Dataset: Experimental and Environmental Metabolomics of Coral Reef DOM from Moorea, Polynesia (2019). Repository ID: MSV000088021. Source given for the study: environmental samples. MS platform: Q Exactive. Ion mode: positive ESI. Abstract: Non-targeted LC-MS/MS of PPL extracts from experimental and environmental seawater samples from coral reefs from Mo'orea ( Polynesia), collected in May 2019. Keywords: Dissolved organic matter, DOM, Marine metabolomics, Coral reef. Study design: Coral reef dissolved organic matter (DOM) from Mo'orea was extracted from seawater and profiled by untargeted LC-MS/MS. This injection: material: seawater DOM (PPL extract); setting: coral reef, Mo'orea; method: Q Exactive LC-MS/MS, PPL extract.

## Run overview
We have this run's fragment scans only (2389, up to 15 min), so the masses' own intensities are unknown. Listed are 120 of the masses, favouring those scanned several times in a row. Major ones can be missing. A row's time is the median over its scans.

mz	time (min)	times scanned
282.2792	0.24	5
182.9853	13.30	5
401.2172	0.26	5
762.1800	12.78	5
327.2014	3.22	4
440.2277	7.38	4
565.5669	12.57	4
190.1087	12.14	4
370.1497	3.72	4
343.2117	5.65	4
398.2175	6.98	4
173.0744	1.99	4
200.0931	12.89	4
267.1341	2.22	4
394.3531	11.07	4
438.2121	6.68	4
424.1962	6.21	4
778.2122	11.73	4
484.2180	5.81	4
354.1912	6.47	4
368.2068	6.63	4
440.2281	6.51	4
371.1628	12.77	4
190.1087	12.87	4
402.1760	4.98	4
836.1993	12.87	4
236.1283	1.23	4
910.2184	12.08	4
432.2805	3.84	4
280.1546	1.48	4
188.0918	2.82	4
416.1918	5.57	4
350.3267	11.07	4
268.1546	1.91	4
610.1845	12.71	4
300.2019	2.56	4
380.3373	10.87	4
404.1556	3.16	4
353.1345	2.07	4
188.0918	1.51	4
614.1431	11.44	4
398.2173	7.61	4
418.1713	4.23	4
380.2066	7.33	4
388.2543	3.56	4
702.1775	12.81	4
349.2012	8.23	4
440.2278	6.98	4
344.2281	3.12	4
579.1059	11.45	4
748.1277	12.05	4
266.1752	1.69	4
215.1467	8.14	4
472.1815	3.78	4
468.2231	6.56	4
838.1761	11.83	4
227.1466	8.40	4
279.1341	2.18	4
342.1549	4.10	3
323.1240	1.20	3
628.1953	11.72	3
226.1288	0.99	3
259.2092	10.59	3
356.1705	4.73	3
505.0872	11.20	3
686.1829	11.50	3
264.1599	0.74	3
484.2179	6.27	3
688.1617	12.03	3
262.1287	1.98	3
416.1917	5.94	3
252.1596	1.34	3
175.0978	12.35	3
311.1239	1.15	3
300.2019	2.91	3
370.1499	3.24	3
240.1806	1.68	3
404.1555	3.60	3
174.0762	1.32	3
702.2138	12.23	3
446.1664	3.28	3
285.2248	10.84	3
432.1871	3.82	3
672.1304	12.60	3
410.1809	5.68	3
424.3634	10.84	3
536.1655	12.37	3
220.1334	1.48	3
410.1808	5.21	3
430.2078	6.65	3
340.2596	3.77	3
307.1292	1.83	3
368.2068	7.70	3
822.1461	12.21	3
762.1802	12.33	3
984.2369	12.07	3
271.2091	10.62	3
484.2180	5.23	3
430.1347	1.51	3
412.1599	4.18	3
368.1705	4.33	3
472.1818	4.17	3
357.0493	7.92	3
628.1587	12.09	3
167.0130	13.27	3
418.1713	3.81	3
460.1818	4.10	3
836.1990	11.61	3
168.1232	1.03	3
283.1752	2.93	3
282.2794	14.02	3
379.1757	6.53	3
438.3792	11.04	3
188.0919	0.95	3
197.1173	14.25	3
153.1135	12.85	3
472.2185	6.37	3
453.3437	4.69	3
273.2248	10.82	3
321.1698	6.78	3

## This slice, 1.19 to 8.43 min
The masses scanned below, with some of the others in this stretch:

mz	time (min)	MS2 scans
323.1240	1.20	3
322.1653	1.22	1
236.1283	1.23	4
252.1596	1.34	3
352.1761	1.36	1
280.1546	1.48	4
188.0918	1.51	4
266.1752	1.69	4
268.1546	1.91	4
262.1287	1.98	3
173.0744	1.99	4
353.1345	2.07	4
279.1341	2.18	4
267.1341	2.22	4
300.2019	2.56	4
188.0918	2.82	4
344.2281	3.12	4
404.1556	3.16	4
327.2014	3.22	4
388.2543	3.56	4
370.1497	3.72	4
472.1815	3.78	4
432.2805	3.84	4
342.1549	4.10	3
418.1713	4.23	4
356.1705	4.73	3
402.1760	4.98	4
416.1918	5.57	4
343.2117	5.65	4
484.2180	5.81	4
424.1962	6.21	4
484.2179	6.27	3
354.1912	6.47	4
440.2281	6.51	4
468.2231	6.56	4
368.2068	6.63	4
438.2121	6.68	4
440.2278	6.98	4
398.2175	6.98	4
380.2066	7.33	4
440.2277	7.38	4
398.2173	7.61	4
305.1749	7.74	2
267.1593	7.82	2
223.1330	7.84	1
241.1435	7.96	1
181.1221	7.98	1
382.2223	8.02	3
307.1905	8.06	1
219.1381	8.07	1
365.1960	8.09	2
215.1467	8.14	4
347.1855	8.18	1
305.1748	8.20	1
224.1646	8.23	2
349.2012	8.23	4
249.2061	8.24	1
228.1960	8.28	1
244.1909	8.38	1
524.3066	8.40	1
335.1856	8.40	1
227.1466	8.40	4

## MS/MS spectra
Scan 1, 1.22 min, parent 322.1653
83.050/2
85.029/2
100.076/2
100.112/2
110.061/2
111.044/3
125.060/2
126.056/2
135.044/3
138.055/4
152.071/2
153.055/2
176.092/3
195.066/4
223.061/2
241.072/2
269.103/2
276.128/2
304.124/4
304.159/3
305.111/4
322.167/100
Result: Tentative composition C17H24NO5+. This scan alone may not settle the call. Estimated probability 0.82.
Assigned peaks: 322.167 precursor; 223.061 C11H11O5+; 195.066 C10H11O4+; 176.092 C7H14NO4+; 153.055 C8H9O3+; 152.071 C8H10NO2+; 138.055 C7H8NO2+; 135.044 C8H7O2+; 126.056 C6H8NO2+; 125.060 C7H9O2+; 111.044 C6H7O2+; 110.061 C6H8NO+; 100.112 C6H14N+; 100.076 C5H10NO+; 85.029 C4H5O2+; 83.050 C5H7O+

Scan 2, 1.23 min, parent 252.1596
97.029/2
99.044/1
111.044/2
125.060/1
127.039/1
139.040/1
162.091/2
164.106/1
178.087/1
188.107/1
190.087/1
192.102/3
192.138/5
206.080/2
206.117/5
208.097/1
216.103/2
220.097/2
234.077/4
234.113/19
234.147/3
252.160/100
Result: Tentative composition C14H22NO3+.

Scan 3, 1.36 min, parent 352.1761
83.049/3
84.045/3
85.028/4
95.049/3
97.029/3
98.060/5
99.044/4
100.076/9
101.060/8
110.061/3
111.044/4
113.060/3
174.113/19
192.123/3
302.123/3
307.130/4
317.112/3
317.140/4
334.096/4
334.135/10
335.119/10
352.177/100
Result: Mass differences fit H2O + NH3 to 317.140. Fragments with one fitting formula: 174.113 C8H16NO3+, 113.060 C6H9O2+, 111.044 C6H7O2+, 110.061 C6H8NO+, 101.060 C5H9O2+, 100.076 C5H10NO+, 99.044 C5H7O2+, 98.060 C5H8NO+, 97.029 C5H5O2+, 95.049 C6H7O+, 85.028 C4H5O2+, 84.045 C4H6NO+, 83.049 C5H7O+. No confident formula. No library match.

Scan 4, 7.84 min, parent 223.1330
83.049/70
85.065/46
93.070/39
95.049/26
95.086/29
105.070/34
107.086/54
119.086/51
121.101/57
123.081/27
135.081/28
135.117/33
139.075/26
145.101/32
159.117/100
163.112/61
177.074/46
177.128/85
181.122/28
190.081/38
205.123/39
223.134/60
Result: Likely formula C13H18O3 ([M+H]+, ion C13H19O3+). Estimated probability 0.85.
Assigned peaks: 223.134 precursor; 205.123 C13H17O2+; 181.122 C11H17O2+; 177.128 C12H17O+; 163.112 C11H15O+; 159.117 C12H15+; 145.101 C11H13+; 139.075 C8H11O2+; 135.117 C10H15+; 135.081 C9H11O+; 123.081 C8H11O+; 121.101 C9H13+; 119.086 C9H11+; 107.086 C8H11+; 105.070 C8H9+; 95.086 C7H11+; 95.049 C6H7O+; 93.070 C7H9+; 85.065 C5H9O+; 83.049 C5H7O+

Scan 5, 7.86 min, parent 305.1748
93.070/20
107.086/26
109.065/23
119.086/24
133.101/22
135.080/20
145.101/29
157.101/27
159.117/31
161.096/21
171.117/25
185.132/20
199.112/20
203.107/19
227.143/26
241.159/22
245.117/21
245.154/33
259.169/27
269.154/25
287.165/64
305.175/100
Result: Ion formula C18H25O4+; adduct and structure open. Estimated probability 1.00.
Assigned peaks: 305.175 precursor; 287.165 C18H23O3+; 269.154 C18H21O2+; 259.169 C17H23O2+; 245.154 C16H21O2+; 245.117 C15H17O3+; 241.159 C17H21O+; 227.143 C16H19O+; 203.107 C13H15O2+; 199.112 C14H15O+; 185.132 C14H17+; 171.117 C13H15+; 161.096 C11H13O+; 159.117 C12H15+; 157.101 C12H13+; 145.101 C11H13+; 135.080 C9H11O+; 133.101 C10H13+; 119.086 C9H11+; 109.065 C7H9O+; 107.086 C8H11+; 93.070 C7H9+

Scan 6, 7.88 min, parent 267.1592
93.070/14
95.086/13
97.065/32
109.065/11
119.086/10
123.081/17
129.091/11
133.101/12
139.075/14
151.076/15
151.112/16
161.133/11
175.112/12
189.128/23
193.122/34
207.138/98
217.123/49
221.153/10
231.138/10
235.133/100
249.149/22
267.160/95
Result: Ion formula C15H23O4+; adduct and structure open. Estimated probability 1.00.
Assigned peaks: 267.160 precursor; 249.149 C15H21O3+; 235.133 C14H19O3+; 231.138 C15H19O2+; 221.153 C14H21O2+; 217.123 C14H17O2+; 207.138 C13H19O2+; 193.122 C12H17O2+; 189.128 C13H17O+; 175.112 C12H15O+; 161.133 C12H17+; 151.112 C10H15O+; 151.076 C9H11O2+; 139.075 C8H11O2+; 133.101 C10H13+; 129.091 C7H13O2+; 123.081 C8H11O+; 119.086 C9H11+; 109.065 C7H9O+; 97.065 C6H9O+; 95.086 C7H11+; 93.070 C7H9+

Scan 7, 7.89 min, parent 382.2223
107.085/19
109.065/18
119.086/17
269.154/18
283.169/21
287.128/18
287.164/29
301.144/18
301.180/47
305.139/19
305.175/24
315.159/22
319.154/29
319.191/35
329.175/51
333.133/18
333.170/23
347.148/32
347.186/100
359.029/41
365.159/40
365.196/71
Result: Likely formula C20H28O6 ([M+NH4]+, ion C20H32NO6+). Estimated probability 0.97.
Assigned peaks: 365.196 C20H29O6+; 347.186 C20H27O5+; 333.170 C19H25O5+; 329.175 C20H25O4+; 319.191 C19H27O4+; 319.154 C18H23O5+; 315.159 C19H23O4+; 305.175 C18H25O4+; 305.139 C17H21O5+; 301.180 C19H25O3+; 301.144 C18H21O4+; 287.164 C18H23O3+; 287.128 C17H19O4+; 283.169 C19H23O2+; 269.154 C18H21O2+; 119.086 C9H11+; 109.065 C7H9O+; 107.085 C8H11+

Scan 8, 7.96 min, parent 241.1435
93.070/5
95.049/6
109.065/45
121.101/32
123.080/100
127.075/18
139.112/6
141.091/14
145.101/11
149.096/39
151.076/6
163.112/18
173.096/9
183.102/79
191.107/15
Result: Ion formula C13H21O4+; adduct and structure open. Estimated probability 1.00.
Assigned peaks: 191.107 C12H15O2+; 183.102 C10H15O3+; 173.096 C12H13O+; 163.112 C11H15O+; 151.076 C9H11O2+; 149.096 C10H13O+; 145.101 C11H13+; 141.091 C8H13O2+; 139.112 C9H15O+; 127.075 C7H11O2+; 123.080 C8H11O+; 121.101 C9H13+; 109.065 C7H9O+; 95.049 C6H7O+; 93.070 C7H9+

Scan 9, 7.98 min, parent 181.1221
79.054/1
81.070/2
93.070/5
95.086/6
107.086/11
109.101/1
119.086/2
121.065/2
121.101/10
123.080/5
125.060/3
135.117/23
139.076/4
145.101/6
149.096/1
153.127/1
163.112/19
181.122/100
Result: [M+H]+, C11H16O2, CC1(C)CCCC2(C)OC(=O)C=C12, Dihydroactinidiolide [level 2].
Assigned peaks: 181.122 precursor; 163.112 C11H15O+; 153.127 C10H17O+; 145.101 C11H13+; 139.076 C8H11O2+; 135.117 C10H15+; 125.060 C7H9O2+; 123.080 C8H11O+; 121.101 C9H13+; 121.065 C8H9O+; 119.086 C9H11+; 109.101 C8H13+; 107.086 C8H11+; 95.086 C7H11+; 93.070 C7H9+; 81.070 C6H9+; 79.054 C6H7+

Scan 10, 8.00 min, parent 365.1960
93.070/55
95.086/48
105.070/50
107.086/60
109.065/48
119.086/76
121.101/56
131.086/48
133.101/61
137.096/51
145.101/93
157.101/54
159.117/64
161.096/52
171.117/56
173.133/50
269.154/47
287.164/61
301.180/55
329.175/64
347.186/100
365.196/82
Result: Appears at about the same time as scan 7, and the two masses fit one molecule, C20H28O6, as [M+NH4]+ there and [M+H]+ here. The ion is then C20H29O6+.
Assigned peaks: 365.196 precursor; 347.186 C20H27O5+; 329.175 C20H25O4+; 301.180 C19H25O3+; 287.164 C18H23O3+; 269.154 C18H21O2+; 173.133 C13H17+; 171.117 C13H15+; 161.096 C11H13O+; 159.117 C12H15+; 157.101 C12H13+; 145.101 C11H13+; 137.096 C9H13O+; 133.101 C10H13+; 131.086 C10H11+; 121.101 C9H13+; 119.086 C9H11+; 109.065 C7H9O+; 107.086 C8H11+; 105.070 C8H9+; 95.086 C7H11+; 93.070 C7H9+

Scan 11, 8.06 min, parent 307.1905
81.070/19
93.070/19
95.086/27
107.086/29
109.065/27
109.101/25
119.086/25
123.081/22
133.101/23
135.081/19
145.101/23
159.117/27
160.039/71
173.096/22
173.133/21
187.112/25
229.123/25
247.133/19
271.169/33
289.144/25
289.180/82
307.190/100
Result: Ion formula C18H27O4+; adduct and structure open. Estimated probability 1.00.
Assigned peaks: 307.190 precursor; 289.180 C18H25O3+; 271.169 C18H23O2+; 247.133 C15H19O3+; 229.123 C15H17O2+; 187.112 C13H15O+; 173.133 C13H17+; 173.096 C12H13O+; 159.117 C12H15+; 145.101 C11H13+; 135.081 C9H11O+; 133.101 C10H13+; 123.081 C8H11O+; 119.086 C9H11+; 109.101 C8H13+; 109.065 C7H9O+; 107.086 C8H11+; 95.086 C7H11+; 93.070 C7H9+; 81.070 C6H9+

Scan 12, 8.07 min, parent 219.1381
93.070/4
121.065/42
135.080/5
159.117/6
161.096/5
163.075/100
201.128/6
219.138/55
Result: Ion formula C14H19O2+; adduct and structure open. Estimated probability 1.00.
Assigned peaks: 219.138 precursor; 201.128 C14H17O+; 163.075 C10H11O2+; 161.096 C11H13O+; 159.117 C12H15+; 135.080 C9H11O+; 121.065 C8H9O+; 93.070 C7H9+

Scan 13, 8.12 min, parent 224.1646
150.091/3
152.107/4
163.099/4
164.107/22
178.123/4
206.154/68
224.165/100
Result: Likely formula C13H21NO2 ([M+H]+, ion C13H22NO2+). Estimated probability 0.86.
Assigned peaks: 224.165 precursor; 206.154 C13H20NO+; 178.123 C11H16NO+; 164.107 C10H14NO+; 152.107 C9H14NO+; 150.091 C9H12NO+

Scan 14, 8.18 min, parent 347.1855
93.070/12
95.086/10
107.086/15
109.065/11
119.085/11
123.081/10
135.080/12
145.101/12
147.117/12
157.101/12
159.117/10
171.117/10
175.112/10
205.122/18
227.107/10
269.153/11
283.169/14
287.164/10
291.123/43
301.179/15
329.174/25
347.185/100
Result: Ion formula C20H27O5+; adduct and structure open. Estimated probability 1.00.
Assigned peaks: 347.185 precursor; 301.179 C19H25O3+; 291.123 C16H19O5+; 287.164 C18H23O3+; 283.169 C19H23O2+; 269.153 C18H21O2+; 227.107 C15H15O2+; 205.122 C13H17O2+; 175.112 C12H15O+; 171.117 C13H15+; 159.117 C12H15+; 157.101 C12H13+; 147.117 C11H15+; 145.101 C11H13+; 135.080 C9H11O+; 123.081 C8H11O+; 119.085 C9H11+; 109.065 C7H9O+; 107.086 C8H11+; 95.086 C7H11+; 93.070 C7H9+

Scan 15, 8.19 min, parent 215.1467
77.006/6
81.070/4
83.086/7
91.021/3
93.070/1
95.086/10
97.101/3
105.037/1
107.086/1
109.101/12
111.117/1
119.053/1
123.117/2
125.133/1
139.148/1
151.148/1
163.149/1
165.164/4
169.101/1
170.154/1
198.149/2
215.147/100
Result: Likely formula C12H22OS ([M+H]+, ion C12H23OS+). Estimated probability 0.92.
Assigned peaks: 215.147 precursor; 165.164 C12H21+; 163.149 C12H19+; 151.148 C11H19+; 139.148 C10H19+; 125.133 C9H17+; 123.117 C9H15+; 119.053 C5H11OS+; 111.117 C8H15+; 109.101 C8H13+; 107.086 C8H11+; 105.037 C4H9OS+; 97.101 C7H13+; 95.086 C7H11+; 93.070 C7H9+; 91.021 C3H7OS+; 83.086 C6H11+; 81.070 C6H9+; 77.006 C2H5OS+

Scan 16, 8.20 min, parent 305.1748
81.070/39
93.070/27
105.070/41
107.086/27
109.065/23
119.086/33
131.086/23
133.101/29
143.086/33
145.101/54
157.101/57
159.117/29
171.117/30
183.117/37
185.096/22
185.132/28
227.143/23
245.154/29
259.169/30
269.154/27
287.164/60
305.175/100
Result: Ion formula C18H25O4+; adduct and structure open. Estimated probability 1.00.
Assigned peaks: 305.175 precursor; 287.164 C18H23O3+; 269.154 C18H21O2+; 259.169 C17H23O2+; 245.154 C16H21O2+; 227.143 C16H19O+; 185.132 C14H17+; 185.096 C13H13O+; 183.117 C14H15+; 171.117 C13H15+; 159.117 C12H15+; 157.101 C12H13+; 145.101 C11H13+; 143.086 C11H11+; 133.101 C10H13+; 131.086 C10H11+; 119.086 C9H11+; 109.065 C7H9O+; 107.086 C8H11+; 105.070 C8H9+; 93.070 C7H9+; 81.070 C6H9+

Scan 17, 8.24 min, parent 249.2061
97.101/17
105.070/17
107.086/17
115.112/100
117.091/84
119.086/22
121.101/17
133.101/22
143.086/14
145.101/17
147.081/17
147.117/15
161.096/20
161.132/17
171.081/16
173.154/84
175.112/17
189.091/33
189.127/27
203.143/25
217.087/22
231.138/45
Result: Likely formula C13H28O4 ([M+H]+, ion C13H29O4+). Estimated probability 0.98. Class: Organooxygen compounds.
Assigned peaks: 173.154 C10H21O2+; 161.132 C12H17+; 147.117 C11H15+; 133.101 C10H13+; 121.101 C9H13+; 119.086 C9H11+; 117.091 C6H13O2+; 115.112 C7H15O+; 107.086 C8H11+; 105.070 C8H9+; 97.101 C7H13+

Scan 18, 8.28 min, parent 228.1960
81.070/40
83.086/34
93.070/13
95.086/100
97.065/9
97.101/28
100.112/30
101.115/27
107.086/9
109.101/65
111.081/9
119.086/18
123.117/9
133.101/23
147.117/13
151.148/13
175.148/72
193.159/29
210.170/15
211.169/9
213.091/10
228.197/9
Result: Ion formula C13H26NO2+; adduct and structure open. Estimated probability 1.00. Class: Fatty Acyls.
Assigned peaks: 228.197 precursor; 211.169 C13H23O2+; 193.159 C13H21O+; 175.148 C13H19+; 151.148 C11H19+; 147.117 C11H15+; 133.101 C10H13+; 123.117 C9H15+; 119.086 C9H11+; 111.081 C7H11O+; 109.101 C8H13+; 107.086 C8H11+; 100.112 C6H14N+; 97.101 C7H13+; 97.065 C6H9O+; 95.086 C7H11+; 93.070 C7H9+; 83.086 C6H11+; 81.070 C6H9+

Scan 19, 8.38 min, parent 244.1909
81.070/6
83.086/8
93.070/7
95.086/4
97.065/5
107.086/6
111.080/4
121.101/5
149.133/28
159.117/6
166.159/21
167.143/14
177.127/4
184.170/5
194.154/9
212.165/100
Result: Likely formula C13H25NO3 ([M+H]+, ion C13H26NO3+). Estimated probability 1.00. Class: Fatty Acyls.
Assigned peaks: 212.165 C12H22NO2+; 194.154 C12H20NO+; 184.170 C11H22NO+; 177.127 C12H17O+; 167.143 C11H19O+; 166.159 C11H20N+; 159.117 C12H15+; 149.133 C11H17+; 121.101 C9H13+; 111.080 C7H11O+; 107.086 C8H11+; 97.065 C6H9O+; 95.086 C7H11+; 93.070 C7H9+; 83.086 C6H11+; 81.070 C6H9+

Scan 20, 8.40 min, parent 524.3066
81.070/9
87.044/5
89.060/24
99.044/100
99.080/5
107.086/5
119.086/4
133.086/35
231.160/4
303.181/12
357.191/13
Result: Likely formula C24H42O11 ([M+NH4]+, ion C24H46NO11+). Estimated probability 0.95. Class: Organooxygen compounds.
Assigned peaks: 303.181 C15H27O6+; 231.160 C12H23O4+; 133.086 C6H13O3+; 119.086 C9H11+; 107.086 C8H11+; 99.080 C6H11O+; 99.044 C5H7O2+; 89.060 C4H9O2+; 87.044 C4H7O2+; 81.070 C6H9+

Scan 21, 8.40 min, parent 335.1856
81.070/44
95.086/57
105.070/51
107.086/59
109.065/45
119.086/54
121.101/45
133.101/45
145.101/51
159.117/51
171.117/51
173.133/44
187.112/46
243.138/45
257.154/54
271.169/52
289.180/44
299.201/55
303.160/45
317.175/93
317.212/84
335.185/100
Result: Ion formula C19H27O5+; adduct and structure open. Estimated probability 0.99.
Assigned peaks: 335.185 precursor; 317.175 C19H25O4+; 303.160 C18H23O4+; 289.180 C18H25O3+; 271.169 C18H23O2+; 257.154 C17H21O2+; 243.138 C16H19O2+; 187.112 C13H15O+; 173.133 C13H17+; 171.117 C13H15+; 159.117 C12H15+; 145.101 C11H13+; 133.101 C10H13+; 121.101 C9H13+; 119.086 C9H11+; 109.065 C7H9O+; 107.086 C8H11+; 105.070 C8H9+; 95.086 C7H11+; 81.070 C6H9+

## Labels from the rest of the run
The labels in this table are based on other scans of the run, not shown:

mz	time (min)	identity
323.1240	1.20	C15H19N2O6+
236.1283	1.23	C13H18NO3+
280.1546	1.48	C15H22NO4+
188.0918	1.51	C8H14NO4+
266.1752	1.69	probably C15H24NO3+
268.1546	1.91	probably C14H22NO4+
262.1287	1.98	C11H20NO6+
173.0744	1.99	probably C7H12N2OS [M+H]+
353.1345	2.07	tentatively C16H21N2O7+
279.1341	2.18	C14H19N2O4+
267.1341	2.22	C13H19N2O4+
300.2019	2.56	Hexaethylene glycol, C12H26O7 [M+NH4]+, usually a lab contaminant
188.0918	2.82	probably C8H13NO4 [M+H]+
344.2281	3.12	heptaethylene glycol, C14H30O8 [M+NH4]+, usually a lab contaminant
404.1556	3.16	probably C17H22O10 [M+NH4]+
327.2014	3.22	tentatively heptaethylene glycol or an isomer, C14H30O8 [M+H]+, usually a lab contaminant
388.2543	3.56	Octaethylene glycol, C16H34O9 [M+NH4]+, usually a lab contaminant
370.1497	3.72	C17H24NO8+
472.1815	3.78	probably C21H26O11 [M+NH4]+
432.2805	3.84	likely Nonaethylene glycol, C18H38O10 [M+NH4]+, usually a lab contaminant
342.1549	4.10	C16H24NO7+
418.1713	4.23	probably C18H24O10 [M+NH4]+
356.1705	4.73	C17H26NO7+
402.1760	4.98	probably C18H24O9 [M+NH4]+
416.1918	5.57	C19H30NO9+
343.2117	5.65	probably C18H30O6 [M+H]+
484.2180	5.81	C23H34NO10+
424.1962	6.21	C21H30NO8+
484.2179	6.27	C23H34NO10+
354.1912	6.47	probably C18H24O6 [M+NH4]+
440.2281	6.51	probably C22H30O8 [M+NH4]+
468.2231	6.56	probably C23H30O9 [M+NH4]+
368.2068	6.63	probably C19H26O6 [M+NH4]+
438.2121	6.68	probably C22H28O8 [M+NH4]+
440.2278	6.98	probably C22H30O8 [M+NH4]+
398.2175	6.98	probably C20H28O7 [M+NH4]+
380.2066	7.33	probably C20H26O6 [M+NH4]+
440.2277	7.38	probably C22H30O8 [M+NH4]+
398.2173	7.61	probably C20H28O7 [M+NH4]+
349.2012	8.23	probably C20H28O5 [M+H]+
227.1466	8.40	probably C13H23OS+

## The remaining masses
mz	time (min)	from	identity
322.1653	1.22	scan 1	tentatively C17H24NO5+
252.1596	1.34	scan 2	tentatively C14H22NO3+
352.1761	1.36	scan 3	not assigned
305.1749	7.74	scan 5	C18H25O4+
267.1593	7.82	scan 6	C15H23O4+
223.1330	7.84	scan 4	probably C13H18O3 [M+H]+
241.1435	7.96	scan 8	C13H21O4+
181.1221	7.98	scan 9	putatively Dihydroactinidiolide, C11H16O2 [M+H]+
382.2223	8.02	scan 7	probably C20H28O6 [M+NH4]+
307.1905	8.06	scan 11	C18H27O4+
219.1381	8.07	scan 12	C14H19O2+
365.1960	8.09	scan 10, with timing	probably [M+H]+ of the molecule that gives 382.2223 (C20H28O6)
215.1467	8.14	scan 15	probably C12H22OS [M+H]+
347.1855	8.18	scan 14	C20H27O5+
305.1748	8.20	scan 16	C18H25O4+
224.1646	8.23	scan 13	probably C13H21NO2 [M+H]+
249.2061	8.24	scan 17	probably C13H28O4 [M+H]+
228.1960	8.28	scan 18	C13H26NO2+
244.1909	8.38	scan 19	probably C13H25NO3 [M+H]+
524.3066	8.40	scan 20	probably C24H42O11 [M+NH4]+
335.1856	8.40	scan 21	C19H27O5+

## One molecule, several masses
- At 8.02 min, 2 masses probably come from one molecule, C20H28O6: 382.2223 [M+NH4]+ and 365.1960 [M+H]+.